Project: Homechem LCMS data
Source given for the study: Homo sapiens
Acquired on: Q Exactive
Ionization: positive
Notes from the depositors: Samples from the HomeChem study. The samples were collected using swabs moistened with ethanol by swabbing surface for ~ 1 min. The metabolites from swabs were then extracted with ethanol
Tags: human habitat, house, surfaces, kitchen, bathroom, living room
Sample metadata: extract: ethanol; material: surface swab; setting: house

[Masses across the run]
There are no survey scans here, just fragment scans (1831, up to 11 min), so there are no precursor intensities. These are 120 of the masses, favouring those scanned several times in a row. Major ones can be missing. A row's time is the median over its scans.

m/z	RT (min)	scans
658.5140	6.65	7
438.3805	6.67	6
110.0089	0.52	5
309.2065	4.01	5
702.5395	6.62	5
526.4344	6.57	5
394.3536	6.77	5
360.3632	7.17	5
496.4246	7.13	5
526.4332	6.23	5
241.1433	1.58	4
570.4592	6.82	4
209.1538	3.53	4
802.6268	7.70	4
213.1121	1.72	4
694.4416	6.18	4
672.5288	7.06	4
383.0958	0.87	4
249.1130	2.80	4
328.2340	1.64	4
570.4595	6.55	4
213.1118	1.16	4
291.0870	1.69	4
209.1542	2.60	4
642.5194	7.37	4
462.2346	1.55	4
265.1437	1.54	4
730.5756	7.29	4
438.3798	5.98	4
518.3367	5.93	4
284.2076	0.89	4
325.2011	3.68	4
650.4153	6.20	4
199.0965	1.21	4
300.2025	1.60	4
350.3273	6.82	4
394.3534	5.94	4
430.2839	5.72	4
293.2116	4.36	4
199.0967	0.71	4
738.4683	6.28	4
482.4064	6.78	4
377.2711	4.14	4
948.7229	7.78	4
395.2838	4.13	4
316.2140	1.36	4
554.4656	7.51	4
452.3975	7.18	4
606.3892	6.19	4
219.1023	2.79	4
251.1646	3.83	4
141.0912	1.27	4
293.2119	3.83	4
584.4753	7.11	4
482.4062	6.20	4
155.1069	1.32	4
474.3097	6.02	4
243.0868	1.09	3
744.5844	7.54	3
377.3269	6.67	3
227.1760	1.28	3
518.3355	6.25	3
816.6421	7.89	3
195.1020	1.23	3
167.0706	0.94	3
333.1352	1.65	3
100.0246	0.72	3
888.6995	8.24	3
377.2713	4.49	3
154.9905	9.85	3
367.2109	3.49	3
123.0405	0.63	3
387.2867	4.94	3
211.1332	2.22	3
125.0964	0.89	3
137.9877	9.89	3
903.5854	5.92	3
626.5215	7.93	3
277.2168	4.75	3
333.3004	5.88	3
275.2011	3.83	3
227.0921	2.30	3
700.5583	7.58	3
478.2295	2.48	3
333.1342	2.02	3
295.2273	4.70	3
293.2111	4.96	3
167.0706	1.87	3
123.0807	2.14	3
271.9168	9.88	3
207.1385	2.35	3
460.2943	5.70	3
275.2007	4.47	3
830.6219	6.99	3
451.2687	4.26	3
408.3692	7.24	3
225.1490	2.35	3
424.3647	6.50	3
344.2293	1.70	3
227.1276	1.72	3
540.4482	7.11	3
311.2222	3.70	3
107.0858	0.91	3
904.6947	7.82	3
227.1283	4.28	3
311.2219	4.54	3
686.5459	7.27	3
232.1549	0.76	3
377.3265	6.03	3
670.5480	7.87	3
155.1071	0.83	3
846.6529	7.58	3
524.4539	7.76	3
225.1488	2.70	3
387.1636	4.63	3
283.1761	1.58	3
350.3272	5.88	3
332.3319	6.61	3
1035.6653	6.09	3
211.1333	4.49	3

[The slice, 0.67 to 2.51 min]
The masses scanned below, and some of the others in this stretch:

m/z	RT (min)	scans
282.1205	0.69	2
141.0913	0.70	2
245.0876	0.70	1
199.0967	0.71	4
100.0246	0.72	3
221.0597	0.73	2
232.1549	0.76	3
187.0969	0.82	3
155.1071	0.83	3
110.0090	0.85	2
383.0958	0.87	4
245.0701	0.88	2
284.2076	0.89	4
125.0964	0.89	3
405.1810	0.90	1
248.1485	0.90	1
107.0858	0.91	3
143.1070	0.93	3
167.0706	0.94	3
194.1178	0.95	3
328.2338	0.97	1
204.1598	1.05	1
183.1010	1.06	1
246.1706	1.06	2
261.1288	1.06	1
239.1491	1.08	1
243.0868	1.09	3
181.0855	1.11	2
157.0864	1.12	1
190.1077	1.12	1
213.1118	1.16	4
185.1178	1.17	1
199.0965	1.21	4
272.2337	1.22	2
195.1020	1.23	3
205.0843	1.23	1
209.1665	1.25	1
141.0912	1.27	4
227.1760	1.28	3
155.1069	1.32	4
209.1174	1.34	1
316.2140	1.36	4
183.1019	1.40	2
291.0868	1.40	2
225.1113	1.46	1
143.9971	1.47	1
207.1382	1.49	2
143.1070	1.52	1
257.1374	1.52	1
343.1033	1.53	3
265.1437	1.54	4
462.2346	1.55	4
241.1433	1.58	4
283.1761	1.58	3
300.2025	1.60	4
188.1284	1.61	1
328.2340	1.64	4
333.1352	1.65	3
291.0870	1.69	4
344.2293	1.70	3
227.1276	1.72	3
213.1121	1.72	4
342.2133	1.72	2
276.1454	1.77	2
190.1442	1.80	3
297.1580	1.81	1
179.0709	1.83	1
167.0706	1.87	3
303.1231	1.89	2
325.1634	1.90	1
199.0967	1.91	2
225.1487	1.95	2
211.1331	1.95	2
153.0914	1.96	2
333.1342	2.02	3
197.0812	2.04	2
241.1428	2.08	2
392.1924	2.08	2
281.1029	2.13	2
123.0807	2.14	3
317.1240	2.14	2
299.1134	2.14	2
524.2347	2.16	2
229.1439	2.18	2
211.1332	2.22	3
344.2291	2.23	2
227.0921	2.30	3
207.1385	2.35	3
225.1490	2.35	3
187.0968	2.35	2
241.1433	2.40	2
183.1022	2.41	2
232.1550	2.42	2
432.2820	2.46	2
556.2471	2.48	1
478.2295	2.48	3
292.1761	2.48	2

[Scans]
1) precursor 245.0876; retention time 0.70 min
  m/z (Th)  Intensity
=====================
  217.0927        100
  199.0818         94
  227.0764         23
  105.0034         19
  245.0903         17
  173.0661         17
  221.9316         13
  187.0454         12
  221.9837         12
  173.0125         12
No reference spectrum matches. No confident formula. Losses from the precursor: H2O to 227.0764, CO to 217.0927, CH2O2 to 199.0818.

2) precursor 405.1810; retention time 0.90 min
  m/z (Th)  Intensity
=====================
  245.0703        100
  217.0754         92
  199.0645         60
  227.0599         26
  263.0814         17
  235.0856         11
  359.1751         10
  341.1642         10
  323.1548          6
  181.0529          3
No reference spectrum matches. Tentative formulas, best first: C16H29N4O6S+ 0.47.

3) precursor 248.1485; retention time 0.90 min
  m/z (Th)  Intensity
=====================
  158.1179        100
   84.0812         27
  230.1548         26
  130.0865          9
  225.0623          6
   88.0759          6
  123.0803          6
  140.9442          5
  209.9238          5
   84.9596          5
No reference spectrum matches. No confident formula. Fragments with one fitting formula: 158.1179 C8H16NO2+, 130.0865 C6H12NO2+, 88.0759 C4H10NO+, 84.0812 C5H10N+. Often a marker: 84.0812 (lysine or pipecolate immonium); isomers are possible.

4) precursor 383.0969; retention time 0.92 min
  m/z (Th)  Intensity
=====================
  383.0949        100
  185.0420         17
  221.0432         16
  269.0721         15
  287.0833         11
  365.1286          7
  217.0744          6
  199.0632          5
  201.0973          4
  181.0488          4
Ion formula C15H20NaO10+; adduct and structure open. This scan alone may not settle the call.

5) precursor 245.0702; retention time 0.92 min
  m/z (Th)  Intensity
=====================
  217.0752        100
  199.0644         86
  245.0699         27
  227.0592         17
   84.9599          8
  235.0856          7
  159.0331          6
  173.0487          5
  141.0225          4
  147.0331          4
Likely metal adduct ion.

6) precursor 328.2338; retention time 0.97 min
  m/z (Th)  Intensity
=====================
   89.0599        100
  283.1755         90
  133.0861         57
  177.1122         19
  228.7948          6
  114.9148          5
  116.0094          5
[M+NH4]+ of C14H30O7; best candidate, uncertain: CCOCCOCCOCCOCCOCCOCCO. Likely class: Organooxygen compounds.
Peak assignments: 89.0599 C4H9O2+; 133.0861 C6H13O3+; 177.1122 C8H17O4+; 283.1755 C12H27O7+ (loss of C2H7N)
Possible structures for C14H30O7 [M+NH4]+ (probability): CCOCCOCCOCCOCCOCCOCCO: 63%; something else: 37%

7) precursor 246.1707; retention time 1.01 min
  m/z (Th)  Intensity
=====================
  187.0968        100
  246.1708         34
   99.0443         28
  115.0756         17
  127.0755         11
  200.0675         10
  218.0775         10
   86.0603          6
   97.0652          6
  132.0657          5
C12H24NO4+; most likely C12H24NO4 as [M]+. No structure assigned.
Peak assignments: 86.0603 C4H8NO+; 97.0652 C6H9O+; 99.0443 C5H7O2+; 115.0756 C6H11O2+; 127.0755 C7H11O2+; 132.0657 C5H10NO3+; 187.0968 C9H15O4+ (loss of C3H9N); 246.1708 C12H24NO4+ (precursor)

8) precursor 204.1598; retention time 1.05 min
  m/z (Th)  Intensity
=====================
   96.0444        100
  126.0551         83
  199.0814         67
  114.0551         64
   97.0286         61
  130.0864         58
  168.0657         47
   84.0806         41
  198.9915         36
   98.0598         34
Ion formula C10H22NO3+; adduct and structure open.

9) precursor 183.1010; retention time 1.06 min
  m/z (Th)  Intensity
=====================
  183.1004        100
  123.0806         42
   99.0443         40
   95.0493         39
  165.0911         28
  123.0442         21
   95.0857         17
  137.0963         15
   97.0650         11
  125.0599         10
C10H15O3+; most likely C10H14O3 as [M+H]+. No structure assigned.
Peak assignments: 95.0493 C6H7O+ (loss of C4H8O2); 95.0857 C7H11+ (loss of C3H4O3); 97.0650 C6H9O+ (loss of C4H6O2); 99.0443 C5H7O2+ (loss of C5H8O); 123.0442 C7H7O2+ (loss of C3H8O); 123.0806 C8H11O+ (loss of C2H4O2); 125.0599 C7H9O2+ (loss of C3H6O); 137.0963 C9H13O+ (loss of CH2O2); 165.0911 C10H13O2+ (loss of H2O); 183.1004 C10H15O3+ (precursor)

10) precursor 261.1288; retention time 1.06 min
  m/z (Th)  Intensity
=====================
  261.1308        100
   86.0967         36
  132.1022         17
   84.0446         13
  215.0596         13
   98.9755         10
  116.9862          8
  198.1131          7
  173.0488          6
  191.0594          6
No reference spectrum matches. No confident formula. Fragments with one fitting formula: 132.1022 C6H14NO2+, 86.0967 C5H12N+, 84.0446 C4H6NO+. Often a marker: 86.0967 (leucine or isoleucine immonium), 84.0446 (glutamate or glutamine fragment); isomers are possible.

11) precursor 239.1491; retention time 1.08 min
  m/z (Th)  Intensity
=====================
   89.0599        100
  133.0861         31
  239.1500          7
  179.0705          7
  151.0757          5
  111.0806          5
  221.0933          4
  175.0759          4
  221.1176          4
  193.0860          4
[M+H]+ of C10H22O6; a weak lead is pentaethylene glycol, OCCOCCOCCOCCOCCO or something close to it.
Peak assignments: 89.0599 C4H9O2+; 111.0806 C7H11O+; 133.0861 C6H13O3+; 151.0757 C9H11O2+; 239.1500 C10H23O6+ (precursor)
Possible structures for C10H22O6 [M+H]+ (probability): pentaethylene glycol, OCCOCCOCCOCCOCCO: 43%; something else: 57%

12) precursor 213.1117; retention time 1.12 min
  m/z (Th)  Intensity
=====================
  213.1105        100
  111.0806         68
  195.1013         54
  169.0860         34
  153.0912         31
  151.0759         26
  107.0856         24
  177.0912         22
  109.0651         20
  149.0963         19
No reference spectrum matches. No confident formula. Losses from the precursor: H2O to 195.1013, 2 H2O to 177.0912, C2H4O2 to 153.0912, CH2O2 + H2O to 149.0963. Fragments with one fitting formula: 151.0759 C9H11O2+, 149.0963 C10H13O+, 111.0806 C7H11O+, 109.0651 C7H9O+, 107.0856 C8H11+.

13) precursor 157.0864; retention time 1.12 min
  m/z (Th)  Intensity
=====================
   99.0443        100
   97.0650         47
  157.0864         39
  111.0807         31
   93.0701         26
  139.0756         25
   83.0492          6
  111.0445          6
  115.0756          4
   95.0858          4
Ion formula C8H13O3+; adduct and structure open. This scan alone may not settle the call.
Peak assignments: 83.0492 C5H7O+ (loss of C3H6O2); 93.0701 C7H9+ (loss of CH2O2 + H2O); 97.0650 C6H9O+ (loss of C2H4O2); 99.0443 C5H7O2+ (loss of C3H6O); 111.0445 C6H7O2+ (loss of C2H6O); 111.0807 C7H11O+ (loss of CH2O2); 115.0756 C6H11O2+ (loss of C2H2O); 139.0756 C8H11O2+ (loss of H2O); 157.0864 C8H13O3+ (precursor)

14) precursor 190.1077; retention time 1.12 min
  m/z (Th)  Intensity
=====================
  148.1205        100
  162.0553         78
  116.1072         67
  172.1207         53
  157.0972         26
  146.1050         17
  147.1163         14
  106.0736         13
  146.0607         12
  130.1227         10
Best ion formula, uncertain: C8H16NO4+. This scan alone may not settle the call.

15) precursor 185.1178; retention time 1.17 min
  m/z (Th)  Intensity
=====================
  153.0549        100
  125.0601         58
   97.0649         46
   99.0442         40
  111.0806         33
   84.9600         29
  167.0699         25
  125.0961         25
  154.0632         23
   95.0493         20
C10H17O3+; most likely C10H16O3 as [M+H]+. No structure assigned.
Peak assignments: 95.0493 C6H7O+ (loss of C4H10O2); 97.0649 C6H9O+ (loss of C4H8O2); 99.0442 C5H7O2+ (loss of C5H10O); 111.0806 C7H11O+ (loss of C3H6O2); 125.0601 C7H9O2+ (loss of C3H8O); 125.0961 C8H13O+ (loss of C2H4O2)

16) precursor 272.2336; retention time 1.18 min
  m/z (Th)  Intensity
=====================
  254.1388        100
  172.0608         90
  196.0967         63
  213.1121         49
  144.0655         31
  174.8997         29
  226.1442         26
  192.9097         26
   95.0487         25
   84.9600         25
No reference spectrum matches. No confident formula.

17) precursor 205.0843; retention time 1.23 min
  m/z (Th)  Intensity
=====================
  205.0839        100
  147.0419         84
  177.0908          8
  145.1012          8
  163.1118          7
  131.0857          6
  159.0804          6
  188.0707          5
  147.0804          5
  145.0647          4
Best ion formula, uncertain: C10H14NaO3+.
Peak assignments: 131.0857 C10H11+; 145.0647 C10H9O+; 147.0419 C7H8NaO2+ (loss of C3H6O); 147.0804 C10H11O+; 205.0839 C10H14NaO3+ (precursor)
Possible structures for C10H14O3 [M+Na]+ (probability): 2,2,6-trimethyl-7,7a-dihydro-3aH-1,3-benzodioxol-4-one, CC1=CC(=O)C2OC(C)(C)OC2C1: 9%; 2,2-dimethyl-4,4a,8,8a-tetrahydro-1,3-benzodioxin-5-one, CC1(C)OCC2C(=O)C=CCC2O1: 7%; 5-[(4S)-2,2-dimethyl-1,3-dioxolan-4-yl]penta-2,4-dienal, CC1(C)OCC(C=CC=CC=O)O1: 6%; 2,2,3a-trimethyl-4,7a-dihydro-1,3-benzodioxol-5-one, CC1(C)OC2C=CC(=O)CC2(C)O1: 4%; 2,2,7a-trimethyl-3a,4-dihydro-1,3-benzodioxol-5-one, CC1(C)OC2CC(=O)C=CC2(C)O1: 3%; something else: 71%

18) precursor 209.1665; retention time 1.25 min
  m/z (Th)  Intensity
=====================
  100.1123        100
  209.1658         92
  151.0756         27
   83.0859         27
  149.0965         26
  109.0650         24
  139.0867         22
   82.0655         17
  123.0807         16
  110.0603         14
C12H21N2O+; most likely C12H20N2O as [M+H]+. No structure assigned.
Peak assignments: 82.0655 C5H8N+; 83.0859 C6H11+; 100.1123 C6H14N+; 109.0650 C7H9O+; 110.0603 C6H8NO+ (loss of C6H13N); 123.0807 C8H11O+ (loss of C4H10N2); 139.0867 C7H11N2O+ (loss of C5H10); 149.0965 C10H13O+ (loss of C2H8N2); 209.1658 C12H21N2O+ (precursor)

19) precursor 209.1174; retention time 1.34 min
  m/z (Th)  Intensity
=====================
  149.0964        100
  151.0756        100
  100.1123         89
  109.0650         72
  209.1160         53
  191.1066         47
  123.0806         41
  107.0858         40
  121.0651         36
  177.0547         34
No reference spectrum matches. No confident formula. Losses from the precursor: H2O to 191.1066, C2H4O2 to 149.0964. Fragments with one fitting formula: 149.0964 C10H13O+, 123.0806 C8H11O+, 121.0651 C8H9O+, 109.0650 C7H9O+, 107.0858 C8H11+, 100.1123 C6H14N+.

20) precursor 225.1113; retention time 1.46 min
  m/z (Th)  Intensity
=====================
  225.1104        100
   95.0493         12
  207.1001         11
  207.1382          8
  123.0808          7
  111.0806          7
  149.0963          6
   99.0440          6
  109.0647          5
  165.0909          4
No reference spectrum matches. No confident formula. Losses from the precursor: H2O to 207.1001, C2H4O2 to 165.0909. Fragments with one fitting formula: 149.0963 C10H13O+, 123.0808 C8H11O+, 111.0806 C7H11O+, 109.0647 C7H9O+, 99.0440 C5H7O2+, 95.0493 C6H7O+.

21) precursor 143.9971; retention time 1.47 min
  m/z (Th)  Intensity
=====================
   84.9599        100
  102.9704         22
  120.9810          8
Likely inorganic or metal-containing ion.

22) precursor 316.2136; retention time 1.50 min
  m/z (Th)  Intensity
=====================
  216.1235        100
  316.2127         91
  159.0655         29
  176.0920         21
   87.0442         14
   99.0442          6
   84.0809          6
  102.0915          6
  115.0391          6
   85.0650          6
[M+H]+ of C16H29NO5; best candidate, uncertain: COC(=O)CCC(=O)OCCN1C(C)(C)CC(O)CC1(C)C.
Peak assignments: 84.0809 C5H10N+; 85.0650 C5H9O+; 87.0442 C4H7O2+; 99.0442 C5H7O2+; 102.0915 C5H12NO+; 115.0391 C5H7O3+; 159.0655 C7H11O4+; 176.0920 C7H14NO4+; 216.1235 C10H18NO4+; 316.2127 C16H30NO5+ (precursor)
Possible structures for C16H29NO5 [M+H]+ (probability): COC(=O)CCC(=O)OCCN1C(C)(C)CC(O)CC1(C)C: 65%; C=C(CC(=O)OC)OOCCN1C(C)(C)CC(O)CC1(C)C: 6%; COC(=O)CCC(=O)OCCN1C(C)(C)CCC(O)C1(C)C: 3%; something else: 26%

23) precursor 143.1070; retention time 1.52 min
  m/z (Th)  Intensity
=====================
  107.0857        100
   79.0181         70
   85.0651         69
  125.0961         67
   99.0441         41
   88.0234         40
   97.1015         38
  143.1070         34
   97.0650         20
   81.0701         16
C8H15O2+; most likely C8H14O2 as [M+H]+. No structure assigned.
Peak assignments: 81.0701 C6H9+ (loss of C2H6O2); 85.0651 C5H9O+ (loss of C3H6O); 97.0650 C6H9O+ (loss of C2H6O); 97.1015 C7H13+ (loss of CH2O2); 99.0441 C5H7O2+ (loss of C3H8); 107.0857 C8H11+ (loss of 2 H2O); 125.0961 C8H13O+ (loss of H2O); 143.1070 C8H15O2+ (precursor)
Possible structures for C8H14O2 [M+H]+ (probability): octane-2,7-dione, CC(=O)CCCCC(C)=O: 8%; 3-methylheptane-2,6-dione, CC(=O)CCC(C)C(C)=O: 4%; 2-methyl-6-oxoheptanal, CC(=O)CCCC(C)C=O: 3%; something else: 85%

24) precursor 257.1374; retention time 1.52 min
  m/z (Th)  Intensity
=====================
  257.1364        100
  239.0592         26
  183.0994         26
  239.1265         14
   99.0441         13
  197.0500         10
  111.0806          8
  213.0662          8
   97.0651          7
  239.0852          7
Best ion formula, uncertain: C11H22NaO5+.
Peak assignments: 97.0651 C6H9O+; 99.0441 C5H7O2+; 111.0806 C7H11O+; 183.0994 C8H16NaO3+ (loss of C3H6O2); 239.1265 C11H20NaO4+ (loss of H2O); 257.1364 C11H22NaO5+ (precursor)

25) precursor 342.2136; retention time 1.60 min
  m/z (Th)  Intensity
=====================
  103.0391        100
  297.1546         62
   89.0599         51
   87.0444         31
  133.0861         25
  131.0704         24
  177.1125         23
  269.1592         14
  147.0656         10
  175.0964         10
[M+NH4]+ of C14H28O8; a weak lead is CCOC(=O)COCCOCCOCCOCCOCCO or something close to it.
Peak assignments: 87.0444 C4H7O2+; 89.0599 C4H9O2+; 103.0391 C4H7O3+; 131.0704 C6H11O3+; 133.0861 C6H13O3+; 147.0656 C6H11O4+; 175.0964 C8H15O4+; 177.1125 C8H17O4+; 269.1592 C11H25O7+ (loss of C3H7NO); 297.1546 C12H25O8+ (loss of C2H7N)
Possible structures for C14H28O8 [M+NH4]+ (probability): CCOC(=O)COCCOCCOCCOCCOCCO: 42%; something else: 58%

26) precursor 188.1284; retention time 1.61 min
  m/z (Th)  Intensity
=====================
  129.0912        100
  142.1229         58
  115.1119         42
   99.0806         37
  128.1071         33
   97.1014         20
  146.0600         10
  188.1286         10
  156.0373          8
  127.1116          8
[M+H]+ of C9H17NO3; best candidate, uncertain: 2-amino-4-oxononanoic acid, CCCCCC(=O)CC(N)C(=O)O.
Peak assignments: 97.1014 C7H13+ (loss of C2H5NO3); 99.0806 C6H11O+ (loss of C3H7NO2); 115.1119 C7H15O+ (loss of C2H3NO2); 127.1116 C8H15O+ (loss of CH3NO2); 128.1071 C7H14NO+ (loss of C2H4O2); 129.0912 C7H13O2+ (loss of C2H5NO); 142.1229 C8H16NO+ (loss of CH2O2); 188.1286 C9H18NO3+ (precursor)
Possible structures for C9H17NO3 [M+H]+ (probability): 2-amino-4-oxononanoic acid, CCCCCC(=O)CC(N)C(=O)O: 51%; something else: 49%

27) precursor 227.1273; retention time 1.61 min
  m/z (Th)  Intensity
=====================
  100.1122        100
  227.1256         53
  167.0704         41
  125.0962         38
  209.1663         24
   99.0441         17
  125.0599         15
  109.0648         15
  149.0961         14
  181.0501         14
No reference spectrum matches. No confident formula. Fragments with one fitting formula: 149.0961 C10H13O+, 125.0962 C8H13O+, 125.0599 C7H9O2+, 109.0648 C7H9O+, 99.0441 C5H7O2+.

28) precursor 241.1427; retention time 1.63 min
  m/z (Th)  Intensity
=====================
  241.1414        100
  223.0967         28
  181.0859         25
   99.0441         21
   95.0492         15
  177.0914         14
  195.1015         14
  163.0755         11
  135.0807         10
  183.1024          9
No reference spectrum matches. No confident formula. Losses from the precursor: C2H6O to 195.1015. Fragments with one fitting formula: 135.0807 C9H11O+, 99.0441 C5H7O2+, 95.0492 C6H7O+.

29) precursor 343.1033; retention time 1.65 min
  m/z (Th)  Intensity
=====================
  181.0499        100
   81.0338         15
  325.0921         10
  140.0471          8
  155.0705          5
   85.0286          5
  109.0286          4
[M+H-H2O]+ of C15H20O10; a weak lead is COc1cc(C(=O)OCC2OC(O)C(O)C(O)C2O)cc(OC)c1O or something close to it. Likely class: Tannins.
Peak assignments: 81.0338 C5H5O+; 85.0286 C4H5O2+; 109.0286 C6H5O2+; 155.0705 C8H11O3+; 181.0499 C9H9O4+; 325.0921 C15H17O8+ (loss of H2O)

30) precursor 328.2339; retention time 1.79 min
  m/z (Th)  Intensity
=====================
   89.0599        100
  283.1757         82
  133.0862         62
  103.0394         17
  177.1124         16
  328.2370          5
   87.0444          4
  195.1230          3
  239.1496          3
[M+NH4]+ of C14H30O7; best candidate, uncertain: CCOCCOCCOCCOCCOCCOCCO. Likely class: Organooxygen compounds.
Peak assignments: 89.0599 C4H9O2+; 103.0394 C4H7O3+; 133.0862 C6H13O3+; 177.1124 C8H17O4+; 283.1757 C12H27O7+ (loss of C2H7N); 328.2370 C14H34NO7+ (precursor)
Possible structures for C14H30O7 [M+NH4]+ (probability): CCOCCOCCOCCOCCOCCOCCO: 62%; something else: 38%

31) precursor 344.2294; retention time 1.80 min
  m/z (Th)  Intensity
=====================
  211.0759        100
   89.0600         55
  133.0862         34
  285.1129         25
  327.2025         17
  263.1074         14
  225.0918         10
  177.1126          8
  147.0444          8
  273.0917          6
Ion formula C14H34NO8+; adduct and structure open. This scan alone may not settle the call.

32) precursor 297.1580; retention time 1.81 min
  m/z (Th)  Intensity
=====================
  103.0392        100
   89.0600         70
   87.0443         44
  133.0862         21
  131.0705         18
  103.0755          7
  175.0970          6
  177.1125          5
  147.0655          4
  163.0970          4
Likely magnesium adduct ion: MgC17H23NO2+.

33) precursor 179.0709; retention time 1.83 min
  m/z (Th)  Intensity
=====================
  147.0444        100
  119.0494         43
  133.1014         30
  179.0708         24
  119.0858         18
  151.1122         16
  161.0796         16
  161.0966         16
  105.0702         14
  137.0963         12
[M+H]+ of C10H10O3; a weak lead is Methyl 4-hydroxycinnamate, COC(=O)C=Cc1ccc(O)cc1 or something close to it.
Peak assignments: 105.0702 C8H9+ (loss of C2H2O3); 119.0494 C8H7O+ (loss of C2H4O2); 147.0444 C9H7O2+ (loss of CH4O); 179.0708 C10H11O3+ (precursor)
Possible structures for C10H10O3 [M+H]+ (probability): Methyl 4-hydroxycinnamate, COC(=O)C=Cc1ccc(O)cc1: 34%; Coniferyl aldehyde, COc1cc(C=CC=O)ccc1O: 7%; something else: 59%

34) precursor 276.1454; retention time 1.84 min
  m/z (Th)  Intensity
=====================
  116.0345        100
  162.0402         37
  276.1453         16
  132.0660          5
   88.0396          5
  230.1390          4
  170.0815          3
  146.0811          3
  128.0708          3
C12H22NO6+; most likely C12H21NO6 as [M+H]+. No structure assigned.
Peak assignments: 88.0396 C3H6NO2+; 116.0345 C4H6NO3+; 132.0660 C5H10NO3+; 162.0402 C5H8NO5+; 276.1453 C12H22NO6+ (precursor)

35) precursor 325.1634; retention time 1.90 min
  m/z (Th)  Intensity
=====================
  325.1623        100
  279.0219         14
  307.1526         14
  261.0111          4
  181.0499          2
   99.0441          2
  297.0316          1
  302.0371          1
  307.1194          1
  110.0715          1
C15H26NaO6+; most likely C15H26O6 as [M+Na]+. No structure assigned.

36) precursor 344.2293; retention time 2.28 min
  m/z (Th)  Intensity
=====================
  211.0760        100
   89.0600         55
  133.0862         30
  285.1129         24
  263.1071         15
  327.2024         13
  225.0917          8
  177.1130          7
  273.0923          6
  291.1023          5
Ion formula C14H34NO8+; adduct and structure open. This scan alone may not settle the call.

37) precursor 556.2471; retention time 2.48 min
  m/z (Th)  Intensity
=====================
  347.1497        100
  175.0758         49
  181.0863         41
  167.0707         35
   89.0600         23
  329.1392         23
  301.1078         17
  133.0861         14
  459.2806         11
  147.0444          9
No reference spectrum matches. Tentative formulas, best first: C30H39NO7P+ 0.42. Fragments with one fitting formula: 167.0707 C9H11O3+, 133.0861 C6H13O3+, 89.0600 C4H9O2+. Often a marker: 89.0600 (polyethylene glycol unit); isomers are possible.

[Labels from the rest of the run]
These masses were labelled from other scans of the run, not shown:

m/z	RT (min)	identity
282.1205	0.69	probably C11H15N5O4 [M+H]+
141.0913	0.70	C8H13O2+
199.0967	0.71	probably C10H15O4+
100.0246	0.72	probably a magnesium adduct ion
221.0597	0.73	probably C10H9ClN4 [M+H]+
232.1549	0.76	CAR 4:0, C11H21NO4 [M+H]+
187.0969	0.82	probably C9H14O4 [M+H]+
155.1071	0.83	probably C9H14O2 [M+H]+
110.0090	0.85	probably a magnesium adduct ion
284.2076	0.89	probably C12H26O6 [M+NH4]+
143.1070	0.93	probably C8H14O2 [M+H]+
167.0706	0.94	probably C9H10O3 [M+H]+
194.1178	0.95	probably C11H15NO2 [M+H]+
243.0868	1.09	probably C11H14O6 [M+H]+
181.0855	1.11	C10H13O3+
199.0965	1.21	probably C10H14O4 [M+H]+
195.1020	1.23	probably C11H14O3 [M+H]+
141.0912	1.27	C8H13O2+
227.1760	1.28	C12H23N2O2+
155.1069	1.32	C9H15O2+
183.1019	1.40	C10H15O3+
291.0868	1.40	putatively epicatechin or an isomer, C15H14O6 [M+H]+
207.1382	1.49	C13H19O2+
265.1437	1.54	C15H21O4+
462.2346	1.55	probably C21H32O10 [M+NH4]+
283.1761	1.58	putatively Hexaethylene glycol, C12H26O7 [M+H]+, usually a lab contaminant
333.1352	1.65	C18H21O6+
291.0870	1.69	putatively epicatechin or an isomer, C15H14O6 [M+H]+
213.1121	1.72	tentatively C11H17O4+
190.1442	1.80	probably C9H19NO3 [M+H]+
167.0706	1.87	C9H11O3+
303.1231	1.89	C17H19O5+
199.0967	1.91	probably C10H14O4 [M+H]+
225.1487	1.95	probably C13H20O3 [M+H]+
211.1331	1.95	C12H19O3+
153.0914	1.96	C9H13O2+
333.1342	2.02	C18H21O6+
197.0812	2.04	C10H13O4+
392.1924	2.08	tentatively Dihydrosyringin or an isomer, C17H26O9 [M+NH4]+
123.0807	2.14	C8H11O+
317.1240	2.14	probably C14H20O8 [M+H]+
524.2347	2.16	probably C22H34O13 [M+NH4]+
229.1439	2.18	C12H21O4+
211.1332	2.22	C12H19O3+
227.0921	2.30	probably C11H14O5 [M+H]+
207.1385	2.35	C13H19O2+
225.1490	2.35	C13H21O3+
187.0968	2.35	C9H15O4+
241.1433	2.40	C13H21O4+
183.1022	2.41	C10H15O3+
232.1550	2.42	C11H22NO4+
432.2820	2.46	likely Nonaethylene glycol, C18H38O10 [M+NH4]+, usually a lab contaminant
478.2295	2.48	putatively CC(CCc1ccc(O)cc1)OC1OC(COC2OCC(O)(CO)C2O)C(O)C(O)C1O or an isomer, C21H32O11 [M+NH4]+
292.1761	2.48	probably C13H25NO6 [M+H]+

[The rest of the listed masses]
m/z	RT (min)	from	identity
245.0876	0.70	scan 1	unassigned
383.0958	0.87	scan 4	probably C15H20NaO10+
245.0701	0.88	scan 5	probably a metal adduct ion
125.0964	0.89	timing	probably [M+H-H2O]+ of the molecule that gives 143.1070 (C8H14O2)
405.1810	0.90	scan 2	unassigned
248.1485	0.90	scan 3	unassigned
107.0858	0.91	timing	probably [M+H-2H2O]+ of the molecule that gives 143.1070 (C8H14O2)
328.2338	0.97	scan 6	tentatively CCOCCOCCOCCOCCOCCOCCO, C14H30O7 [M+NH4]+, usually a lab contaminant
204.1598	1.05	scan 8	probably C10H22NO3+
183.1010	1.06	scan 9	probably C10H14O3 [M+H]+
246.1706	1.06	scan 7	probably C12H24NO4 [M]+
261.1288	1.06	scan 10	unassigned
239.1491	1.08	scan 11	tentatively pentaethylene glycol or an isomer, C10H22O6 [M+H]+, usually a lab contaminant
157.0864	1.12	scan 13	probably C8H13O3+
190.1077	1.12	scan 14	tentatively C8H16NO4+
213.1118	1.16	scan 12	unassigned
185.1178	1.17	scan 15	probably C10H16O3 [M+H]+
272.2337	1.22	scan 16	unassigned
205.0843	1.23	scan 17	tentatively C10H14NaO3+
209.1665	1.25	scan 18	probably C12H20N2O [M+H]+
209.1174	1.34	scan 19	unassigned
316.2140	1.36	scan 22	tentatively COC(=O)CCC(=O)OCCN1C(C)(C)CC(O)CC1(C)C, C16H29NO5 [M+H]+, usually a lab contaminant
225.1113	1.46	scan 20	unassigned
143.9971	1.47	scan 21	probably an inorganic or metal-containing ion
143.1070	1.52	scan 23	probably C8H14O2 [M+H]+
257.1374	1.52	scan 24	tentatively C11H22NaO5+
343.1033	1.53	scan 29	tentatively COc1cc(C(=O)OCC2OC(O)C(O)C(O)C2O)cc(OC)c1O or an isomer, C15H20O10 [M+H-H2O]+
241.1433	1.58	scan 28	unassigned
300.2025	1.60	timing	probably [M+NH4]+ of the molecule that gives 283.1761 (putatively Hexaethylene glycol), usually a lab contaminant
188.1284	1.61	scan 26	tentatively 2-amino-4-oxononanoic acid, C9H17NO3 [M+H]+
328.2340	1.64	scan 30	tentatively CCOCCOCCOCCOCCOCCOCCO, C14H30O7 [M+NH4]+, usually a lab contaminant
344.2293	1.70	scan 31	probably C14H34NO8+
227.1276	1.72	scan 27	unassigned
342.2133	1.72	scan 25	tentatively CCOC(=O)COCCOCCOCCOCCOCCO or an isomer, C14H28O8 [M+NH4]+, usually a lab contaminant
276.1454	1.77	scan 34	probably C12H21NO6 [M+H]+
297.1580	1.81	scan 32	probably a magnesium adduct ion
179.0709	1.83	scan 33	tentatively Methyl 4-hydroxycinnamate or an isomer, C10H10O3 [M+H]+
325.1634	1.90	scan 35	probably C15H26O6 [M+Na]+
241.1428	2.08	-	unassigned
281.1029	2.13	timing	probably [M+H-2H2O]+ of the molecule that gives 317.1240 (C14H20O8)
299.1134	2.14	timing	probably [M+H-H2O]+ of the molecule that gives 317.1240 (C14H20O8)
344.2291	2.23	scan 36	probably C14H34NO8+
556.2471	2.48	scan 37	unassigned

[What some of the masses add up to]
- At 0.93 min, 3 masses probably come from one molecule, C8H14O2: 143.1070 [M+H]+, 125.0964 [M+H-H2O]+ and 107.0858 [M+H-2H2O]+.
- At 1.58 min, 2 masses probably come from one molecule, putatively Hexaethylene glycol (C12H26O7), usually a lab contaminant: 283.1761 [M+H]+ and 300.2025 [M+NH4]+.
- At 2.14 min, 3 masses probably come from one molecule, C14H20O8: 317.1240 [M+H]+, 299.1134 [M+H-H2O]+ and 281.1029 [M+H-2H2O]+.